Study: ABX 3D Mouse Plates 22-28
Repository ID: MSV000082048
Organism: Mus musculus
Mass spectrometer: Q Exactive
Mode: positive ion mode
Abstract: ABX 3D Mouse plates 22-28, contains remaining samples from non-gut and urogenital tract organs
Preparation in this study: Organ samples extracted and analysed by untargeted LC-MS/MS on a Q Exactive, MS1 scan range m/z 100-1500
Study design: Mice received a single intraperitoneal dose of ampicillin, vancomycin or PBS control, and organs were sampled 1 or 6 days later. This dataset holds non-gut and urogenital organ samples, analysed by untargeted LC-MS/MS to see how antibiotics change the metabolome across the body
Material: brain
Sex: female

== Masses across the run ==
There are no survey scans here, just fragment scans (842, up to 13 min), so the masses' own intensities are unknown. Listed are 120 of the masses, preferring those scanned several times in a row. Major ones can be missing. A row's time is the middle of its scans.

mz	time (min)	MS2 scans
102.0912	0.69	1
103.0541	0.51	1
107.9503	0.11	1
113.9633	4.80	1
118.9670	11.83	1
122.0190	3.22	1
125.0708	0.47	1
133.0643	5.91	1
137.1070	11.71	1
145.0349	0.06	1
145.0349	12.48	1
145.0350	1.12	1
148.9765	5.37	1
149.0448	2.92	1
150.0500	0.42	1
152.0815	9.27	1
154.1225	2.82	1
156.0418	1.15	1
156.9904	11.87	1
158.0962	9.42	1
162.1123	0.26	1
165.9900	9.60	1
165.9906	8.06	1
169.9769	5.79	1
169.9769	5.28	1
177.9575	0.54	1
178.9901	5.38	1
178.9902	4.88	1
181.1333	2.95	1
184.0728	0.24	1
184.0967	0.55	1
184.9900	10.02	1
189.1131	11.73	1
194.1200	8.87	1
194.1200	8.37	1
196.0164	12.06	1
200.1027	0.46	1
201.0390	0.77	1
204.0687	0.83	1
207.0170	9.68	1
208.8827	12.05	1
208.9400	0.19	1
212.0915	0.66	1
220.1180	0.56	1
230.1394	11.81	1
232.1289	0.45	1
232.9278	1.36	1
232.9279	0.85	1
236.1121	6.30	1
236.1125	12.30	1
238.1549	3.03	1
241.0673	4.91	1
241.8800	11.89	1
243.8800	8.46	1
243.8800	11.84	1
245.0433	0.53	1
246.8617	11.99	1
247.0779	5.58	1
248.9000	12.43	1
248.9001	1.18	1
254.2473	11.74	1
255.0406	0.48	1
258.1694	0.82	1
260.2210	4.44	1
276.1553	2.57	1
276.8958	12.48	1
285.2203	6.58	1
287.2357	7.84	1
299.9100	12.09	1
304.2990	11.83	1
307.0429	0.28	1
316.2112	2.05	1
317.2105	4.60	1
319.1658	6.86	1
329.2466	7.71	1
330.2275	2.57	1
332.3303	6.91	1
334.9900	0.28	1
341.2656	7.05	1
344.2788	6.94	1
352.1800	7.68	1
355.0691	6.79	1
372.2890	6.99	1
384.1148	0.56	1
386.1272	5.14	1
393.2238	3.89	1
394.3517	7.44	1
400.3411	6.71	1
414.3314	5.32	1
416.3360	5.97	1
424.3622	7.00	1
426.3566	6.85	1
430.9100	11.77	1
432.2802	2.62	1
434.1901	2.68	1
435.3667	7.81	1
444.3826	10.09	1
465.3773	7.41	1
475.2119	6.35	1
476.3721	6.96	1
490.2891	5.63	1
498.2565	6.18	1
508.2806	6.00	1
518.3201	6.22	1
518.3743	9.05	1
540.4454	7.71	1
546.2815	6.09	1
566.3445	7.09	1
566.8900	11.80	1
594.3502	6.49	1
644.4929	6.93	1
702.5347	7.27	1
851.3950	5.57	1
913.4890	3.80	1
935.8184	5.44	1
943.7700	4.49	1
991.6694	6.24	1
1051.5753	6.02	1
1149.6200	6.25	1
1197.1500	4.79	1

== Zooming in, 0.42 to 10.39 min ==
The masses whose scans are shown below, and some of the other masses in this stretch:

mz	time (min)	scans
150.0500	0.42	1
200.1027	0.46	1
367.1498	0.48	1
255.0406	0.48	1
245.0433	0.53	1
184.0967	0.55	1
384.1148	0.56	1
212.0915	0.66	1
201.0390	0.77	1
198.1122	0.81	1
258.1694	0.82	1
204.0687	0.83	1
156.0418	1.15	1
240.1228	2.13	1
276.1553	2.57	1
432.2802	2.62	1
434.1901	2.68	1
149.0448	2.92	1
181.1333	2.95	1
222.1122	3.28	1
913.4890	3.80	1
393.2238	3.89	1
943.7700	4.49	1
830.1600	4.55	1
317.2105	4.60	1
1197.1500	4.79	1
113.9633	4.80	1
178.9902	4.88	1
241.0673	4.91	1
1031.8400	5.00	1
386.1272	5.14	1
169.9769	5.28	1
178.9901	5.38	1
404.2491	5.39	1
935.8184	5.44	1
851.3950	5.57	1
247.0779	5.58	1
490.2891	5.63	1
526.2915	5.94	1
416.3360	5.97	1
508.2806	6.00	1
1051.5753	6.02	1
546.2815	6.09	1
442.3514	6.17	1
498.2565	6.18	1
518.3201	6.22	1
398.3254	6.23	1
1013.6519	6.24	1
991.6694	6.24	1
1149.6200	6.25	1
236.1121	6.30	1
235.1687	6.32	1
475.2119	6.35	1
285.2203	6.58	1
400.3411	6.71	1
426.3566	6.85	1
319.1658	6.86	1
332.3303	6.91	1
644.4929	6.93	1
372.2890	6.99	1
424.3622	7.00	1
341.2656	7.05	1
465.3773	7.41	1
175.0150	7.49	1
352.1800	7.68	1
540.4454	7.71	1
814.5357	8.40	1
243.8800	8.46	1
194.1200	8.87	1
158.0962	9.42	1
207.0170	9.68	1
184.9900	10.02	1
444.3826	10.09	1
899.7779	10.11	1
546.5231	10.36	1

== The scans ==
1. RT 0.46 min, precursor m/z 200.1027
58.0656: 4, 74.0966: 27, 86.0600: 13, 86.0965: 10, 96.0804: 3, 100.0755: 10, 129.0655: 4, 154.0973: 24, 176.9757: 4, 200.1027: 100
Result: Ion formula C8H14N3O3+; adduct and structure open. Possibly formed in the source.

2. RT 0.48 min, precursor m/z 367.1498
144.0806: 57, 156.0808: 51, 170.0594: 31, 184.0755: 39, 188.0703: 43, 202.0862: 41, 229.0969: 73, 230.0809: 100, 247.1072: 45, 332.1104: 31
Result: Ion C17H23N2O7+; neutral C17H22N2O7, RDBE 8; structure open.

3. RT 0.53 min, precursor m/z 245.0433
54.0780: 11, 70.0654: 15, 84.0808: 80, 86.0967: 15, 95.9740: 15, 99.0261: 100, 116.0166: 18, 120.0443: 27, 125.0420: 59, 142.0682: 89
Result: Small ions: 84.0808 C5H10N+, 70.0654 C4H8N+. Commonly read as 84.0808 (lysine or pipecolate immonium), 70.0654 (proline immonium), though other structures fit.

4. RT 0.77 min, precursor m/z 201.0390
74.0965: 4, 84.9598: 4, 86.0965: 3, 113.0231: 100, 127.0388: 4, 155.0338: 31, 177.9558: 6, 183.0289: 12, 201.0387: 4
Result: Ion formula C8H9O6+; adduct and structure open.

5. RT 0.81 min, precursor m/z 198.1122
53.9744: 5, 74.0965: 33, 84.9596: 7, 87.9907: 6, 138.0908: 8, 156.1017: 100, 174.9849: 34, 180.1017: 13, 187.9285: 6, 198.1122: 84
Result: Ion formula C10H16NO3+; adduct and structure open.

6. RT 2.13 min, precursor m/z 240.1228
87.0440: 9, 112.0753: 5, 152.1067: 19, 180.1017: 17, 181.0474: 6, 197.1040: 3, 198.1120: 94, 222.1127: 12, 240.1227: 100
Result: Ion C12H18NO4+, likely [M+H]+ of C12H17NO4; structure open.

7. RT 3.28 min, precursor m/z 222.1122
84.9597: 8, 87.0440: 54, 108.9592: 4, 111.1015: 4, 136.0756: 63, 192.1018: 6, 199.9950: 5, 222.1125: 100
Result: Fragment formulas: 192.1018 C11H14NO2+, 136.0756 C8H10NO+, 87.0440 C4H7O2+. Ion C12H16NO3+, likely [M+H]+ of C12H15NO3; structure open.

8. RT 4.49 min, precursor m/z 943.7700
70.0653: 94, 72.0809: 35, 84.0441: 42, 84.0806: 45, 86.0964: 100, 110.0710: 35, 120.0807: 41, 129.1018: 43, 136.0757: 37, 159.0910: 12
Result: Small ions: 129.1018 C6H13N2O+, 86.0964 C5H12N+, 84.0806 C5H10N+, 84.0441 C4H6NO+, 70.0653 C4H8N+. Commonly read as 86.0964 (leucine or isoleucine immonium), 84.0806 (lysine or pipecolate immonium), 84.0441 (glutamate or glutamine fragment), though other structures fit.

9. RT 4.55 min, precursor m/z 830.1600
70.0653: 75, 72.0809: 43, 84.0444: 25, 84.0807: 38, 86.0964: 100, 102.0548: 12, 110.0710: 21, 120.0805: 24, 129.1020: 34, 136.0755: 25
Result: Small ions: 129.1020 C6H13N2O+, 86.0964 C5H12N+, 84.0807 C5H10N+, 72.0809 C4H10N+, 70.0653 C4H8N+. Commonly read as 86.0964 (leucine or isoleucine immonium), 84.0807 (lysine or pipecolate immonium), 70.0653 (proline immonium), though other structures fit.

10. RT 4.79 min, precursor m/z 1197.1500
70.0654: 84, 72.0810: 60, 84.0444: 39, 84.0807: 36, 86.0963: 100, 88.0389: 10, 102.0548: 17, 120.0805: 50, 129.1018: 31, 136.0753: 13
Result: Small ions: 120.0805 C8H10N+, 86.0963 C5H12N+, 84.0444 C4H6NO+, 72.0810 C4H10N+, 70.0654 C4H8N+. Commonly read as 120.0805 (phenylalanine immonium), 86.0963 (leucine or isoleucine immonium), 84.0444 (glutamate or glutamine fragment), though other structures fit.

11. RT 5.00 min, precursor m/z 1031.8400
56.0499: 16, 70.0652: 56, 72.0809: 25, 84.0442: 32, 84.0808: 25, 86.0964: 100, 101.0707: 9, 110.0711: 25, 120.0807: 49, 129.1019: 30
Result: Small ions: 129.1019 C6H13N2O+, 120.0807 C8H10N+, 86.0964 C5H12N+, 84.0442 C4H6NO+, 70.0652 C4H8N+. Commonly read as 120.0807 (phenylalanine immonium), 86.0964 (leucine or isoleucine immonium), 84.0442 (glutamate or glutamine fragment), though other structures fit.

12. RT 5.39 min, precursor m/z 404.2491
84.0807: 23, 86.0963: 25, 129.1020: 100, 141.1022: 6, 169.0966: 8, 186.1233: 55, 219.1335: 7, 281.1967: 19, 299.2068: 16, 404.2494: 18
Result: Ion C17H34N5O6+, likely [M+H]+ of C17H33N5O6; structure open.

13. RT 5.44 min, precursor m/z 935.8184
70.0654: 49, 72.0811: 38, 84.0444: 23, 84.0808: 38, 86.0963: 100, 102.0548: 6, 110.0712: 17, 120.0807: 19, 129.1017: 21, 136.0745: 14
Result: Small ions: 86.0963 C5H12N+, 84.0808 C5H10N+, 84.0444 C4H6NO+, 72.0811 C4H10N+, 70.0654 C4H8N+. Commonly read as 86.0963 (leucine or isoleucine immonium), 84.0808 (lysine or pipecolate immonium), 84.0444 (glutamate or glutamine fragment), though other structures fit.

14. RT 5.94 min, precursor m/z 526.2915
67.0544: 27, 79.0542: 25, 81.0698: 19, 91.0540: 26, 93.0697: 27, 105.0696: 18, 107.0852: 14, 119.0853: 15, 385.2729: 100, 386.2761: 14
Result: Fragments are those of a lysophosphatidylethanolamine. Mass fits LPE 22:6, C27H44NO7P, as [M+H]+. The chain is known only by its carbons and double bonds.

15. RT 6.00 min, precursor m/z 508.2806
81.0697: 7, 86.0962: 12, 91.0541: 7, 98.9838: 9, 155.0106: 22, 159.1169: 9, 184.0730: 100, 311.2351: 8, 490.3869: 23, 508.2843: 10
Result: Best ion formula, uncertain: C27H43NO6P+. This ion alone may not settle the call.

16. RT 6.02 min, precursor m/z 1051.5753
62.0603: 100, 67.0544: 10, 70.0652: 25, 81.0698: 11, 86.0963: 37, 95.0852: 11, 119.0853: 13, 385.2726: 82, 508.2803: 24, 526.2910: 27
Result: Elutes with scan 14, and together they fit one molecule, C27H44NO7P, as [M+H]+ there and [2M+H]+ here. The ion is then C54H89N2O14P2+.

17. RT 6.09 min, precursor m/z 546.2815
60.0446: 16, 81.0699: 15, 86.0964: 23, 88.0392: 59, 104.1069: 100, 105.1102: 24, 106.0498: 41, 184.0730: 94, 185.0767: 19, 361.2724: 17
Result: Best ion formula, uncertain: C24H46NNaO9P+. This ion alone may not settle the call.

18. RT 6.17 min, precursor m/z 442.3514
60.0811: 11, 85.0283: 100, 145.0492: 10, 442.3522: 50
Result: Assigned product ions: 145.0492 C6H9O4+, 85.0283 C4H5O2+, 60.0811 C3H10N+. Fragments are those of a acylcarnitine. Mass fits CAR 18:1;O, C25H47NO5, as [M+H]+. The places of the oxygens and of any double bond are not determined.

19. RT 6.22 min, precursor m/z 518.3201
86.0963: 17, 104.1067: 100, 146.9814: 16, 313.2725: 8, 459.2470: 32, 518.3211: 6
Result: Neutral losses: C3H9N (trimethylamine) to 459.2470. Marker ions: 104.1067 choline. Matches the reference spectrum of LPC 16:0: C24H50NO7P, ion [M+Na]+.

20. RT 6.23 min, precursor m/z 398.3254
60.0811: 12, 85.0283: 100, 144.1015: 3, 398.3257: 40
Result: Fragment formulas: 85.0283 C4H5O2+, 60.0811 C3H10N+. Ion formula C23H44NO4+; adduct and structure open. Likely class: Fatty Acyls.

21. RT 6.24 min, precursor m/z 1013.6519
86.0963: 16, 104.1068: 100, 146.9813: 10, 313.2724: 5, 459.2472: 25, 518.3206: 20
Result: Elutes with scan 19, and the two masses fit one molecule, C24H50NO7P, as [M+Na]+ there and [2M+Na]+ here. That would make the ion C48H100N2NaO14P2+.

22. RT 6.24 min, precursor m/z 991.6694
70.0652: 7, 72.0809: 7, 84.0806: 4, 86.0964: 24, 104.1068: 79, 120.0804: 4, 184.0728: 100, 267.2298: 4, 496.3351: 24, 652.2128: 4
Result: Elutes with scan 19, and together they fit one molecule, C24H50NO7P, as [M+Na]+ there and [2M+H]+ here. The ion is then C48H101N2O14P2+.

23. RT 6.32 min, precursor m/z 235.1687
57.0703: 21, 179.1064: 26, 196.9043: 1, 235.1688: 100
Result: Ion C15H23O2+, likely [M+H]+ of C15H22O2; structure open.
Ranked candidates for C15H22O2 [M+H]+: 3,5-Ditert-butyl-4-hydroxybenzaldehyde, CC(C)(C)c1cc(C=O)cc(C(C)(C)C)c1O 38%; 1-(4-butoxyphenyl)pentan-1-one, CCCCOc1ccc(C(=O)CCCC)cc1 8%; 3,5-Di-tert-butylsalicylaldehyde, CC(C)(C)c1cc(C=O)c(O)c(C(C)(C)C)c1 8%; something else 46%

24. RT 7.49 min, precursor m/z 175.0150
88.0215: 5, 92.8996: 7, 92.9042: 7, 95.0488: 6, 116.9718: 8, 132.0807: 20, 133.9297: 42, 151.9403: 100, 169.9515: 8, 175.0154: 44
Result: Reads as inorganic or metal-containing ion.

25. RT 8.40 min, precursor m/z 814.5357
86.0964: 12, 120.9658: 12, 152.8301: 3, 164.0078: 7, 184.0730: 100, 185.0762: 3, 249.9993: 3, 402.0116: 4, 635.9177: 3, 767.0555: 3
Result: Fragments: 184.0730 C5H15NO4P+, 86.0964 C5H12N+. Formula only (level 4): ion C47H77NO8P+; adduct uncertain.

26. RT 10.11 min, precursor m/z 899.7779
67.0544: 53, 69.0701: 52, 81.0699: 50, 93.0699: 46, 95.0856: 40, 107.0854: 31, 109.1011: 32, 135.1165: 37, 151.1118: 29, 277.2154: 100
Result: Small ions: 95.0856 C7H11+, 93.0699 C7H9+, 81.0699 C6H9+, 69.0701 C5H9+, 67.0544 C5H7+.

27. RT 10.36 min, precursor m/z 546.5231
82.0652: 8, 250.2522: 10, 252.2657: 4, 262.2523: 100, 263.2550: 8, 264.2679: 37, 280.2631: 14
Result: Fragment formulas: 264.2679 C18H34N+, 262.2523 C18H32N+. [M+H-H2O]+ of Cer 36:2;O2, C36H69NO3 (rule-based lipid annotation).

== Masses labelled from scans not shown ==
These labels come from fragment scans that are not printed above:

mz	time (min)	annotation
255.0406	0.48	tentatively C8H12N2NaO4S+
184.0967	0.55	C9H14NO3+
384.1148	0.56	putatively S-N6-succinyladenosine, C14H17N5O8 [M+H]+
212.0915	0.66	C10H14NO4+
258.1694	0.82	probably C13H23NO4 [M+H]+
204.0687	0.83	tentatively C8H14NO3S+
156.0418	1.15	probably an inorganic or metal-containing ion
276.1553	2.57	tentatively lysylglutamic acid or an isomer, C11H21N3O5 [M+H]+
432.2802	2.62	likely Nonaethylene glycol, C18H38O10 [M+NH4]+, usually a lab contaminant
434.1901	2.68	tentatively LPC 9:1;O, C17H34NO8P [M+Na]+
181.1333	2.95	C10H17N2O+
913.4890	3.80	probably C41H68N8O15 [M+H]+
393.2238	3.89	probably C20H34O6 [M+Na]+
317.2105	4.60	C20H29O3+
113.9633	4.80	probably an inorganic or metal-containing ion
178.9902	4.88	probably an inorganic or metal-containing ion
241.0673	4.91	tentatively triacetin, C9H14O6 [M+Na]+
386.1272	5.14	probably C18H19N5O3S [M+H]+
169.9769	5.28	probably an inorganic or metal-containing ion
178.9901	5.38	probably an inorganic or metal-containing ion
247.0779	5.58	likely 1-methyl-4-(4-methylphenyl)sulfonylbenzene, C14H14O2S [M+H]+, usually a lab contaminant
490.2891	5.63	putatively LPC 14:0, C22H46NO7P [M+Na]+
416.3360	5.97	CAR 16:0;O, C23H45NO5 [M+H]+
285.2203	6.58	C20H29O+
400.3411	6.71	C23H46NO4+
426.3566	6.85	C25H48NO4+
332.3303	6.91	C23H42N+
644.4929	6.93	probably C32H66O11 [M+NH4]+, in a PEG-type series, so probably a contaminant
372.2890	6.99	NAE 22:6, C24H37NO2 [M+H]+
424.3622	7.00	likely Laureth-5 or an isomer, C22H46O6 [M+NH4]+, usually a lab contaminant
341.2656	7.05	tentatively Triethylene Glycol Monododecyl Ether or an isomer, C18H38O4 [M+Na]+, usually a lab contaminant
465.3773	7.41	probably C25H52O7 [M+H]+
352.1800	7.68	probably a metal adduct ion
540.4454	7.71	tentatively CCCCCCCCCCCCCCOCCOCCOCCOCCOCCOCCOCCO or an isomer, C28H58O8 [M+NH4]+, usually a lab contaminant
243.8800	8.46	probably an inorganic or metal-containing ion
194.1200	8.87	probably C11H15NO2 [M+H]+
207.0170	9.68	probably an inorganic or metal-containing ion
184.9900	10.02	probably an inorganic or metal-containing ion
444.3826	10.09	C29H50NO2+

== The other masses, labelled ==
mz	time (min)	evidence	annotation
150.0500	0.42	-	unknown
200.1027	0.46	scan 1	probably C8H14N3O3+
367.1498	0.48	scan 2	C17H23N2O7+
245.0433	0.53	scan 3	unknown
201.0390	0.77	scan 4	C8H9O6+
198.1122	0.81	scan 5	C10H16NO3+
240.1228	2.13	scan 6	probably C12H17NO4 [M+H]+
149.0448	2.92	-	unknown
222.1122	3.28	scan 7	probably C12H15NO3 [M+H]+
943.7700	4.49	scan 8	unknown
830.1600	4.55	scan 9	unknown
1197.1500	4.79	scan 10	unknown
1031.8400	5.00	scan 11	unknown
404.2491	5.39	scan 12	probably C17H33N5O6 [M+H]+
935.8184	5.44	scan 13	unknown
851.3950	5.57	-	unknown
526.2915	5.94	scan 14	LPE 22:6, C27H44NO7P [M+H]+
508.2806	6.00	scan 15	tentatively C27H43NO6P+
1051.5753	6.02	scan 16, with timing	probably [2M+H]+ of the molecule that gives 526.2915 (LPE 22:6)
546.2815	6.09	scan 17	tentatively C24H46NNaO9P+
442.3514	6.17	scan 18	CAR 18:1;O, C25H47NO5 [M+H]+
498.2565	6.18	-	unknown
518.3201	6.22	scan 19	putatively LPC 16:0, C24H50NO7P [M+Na]+
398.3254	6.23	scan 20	C23H44NO4+
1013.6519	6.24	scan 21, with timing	probably [2M+Na]+ of the molecule that gives 518.3201 (putatively LPC 16:0)
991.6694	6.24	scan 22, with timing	probably [2M+H]+ of the molecule that gives 518.3201 (putatively LPC 16:0)
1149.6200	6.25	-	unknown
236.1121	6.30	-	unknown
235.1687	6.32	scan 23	probably C15H22O2 [M+H]+
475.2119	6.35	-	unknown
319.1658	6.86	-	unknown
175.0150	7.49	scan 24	probably an inorganic or metal-containing ion
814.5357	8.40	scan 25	C47H77NO8P+
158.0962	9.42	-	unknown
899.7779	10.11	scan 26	unknown
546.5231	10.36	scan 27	Cer 36:2;O2, C36H69NO3 [M+H-H2O]+

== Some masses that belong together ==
- At 5.94 min, 2 masses probably come from one molecule, LPE 22:6 (C27H44NO7P): 526.2915 [M+H]+ and 1051.5753 [2M+H]+.
- At 6.22 min, 3 masses probably come from one molecule, putatively LPC 16:0 (C24H50NO7P): 518.3201 [M+Na]+, 991.6694 [2M+H]+ and 1013.6519 [2M+Na]+.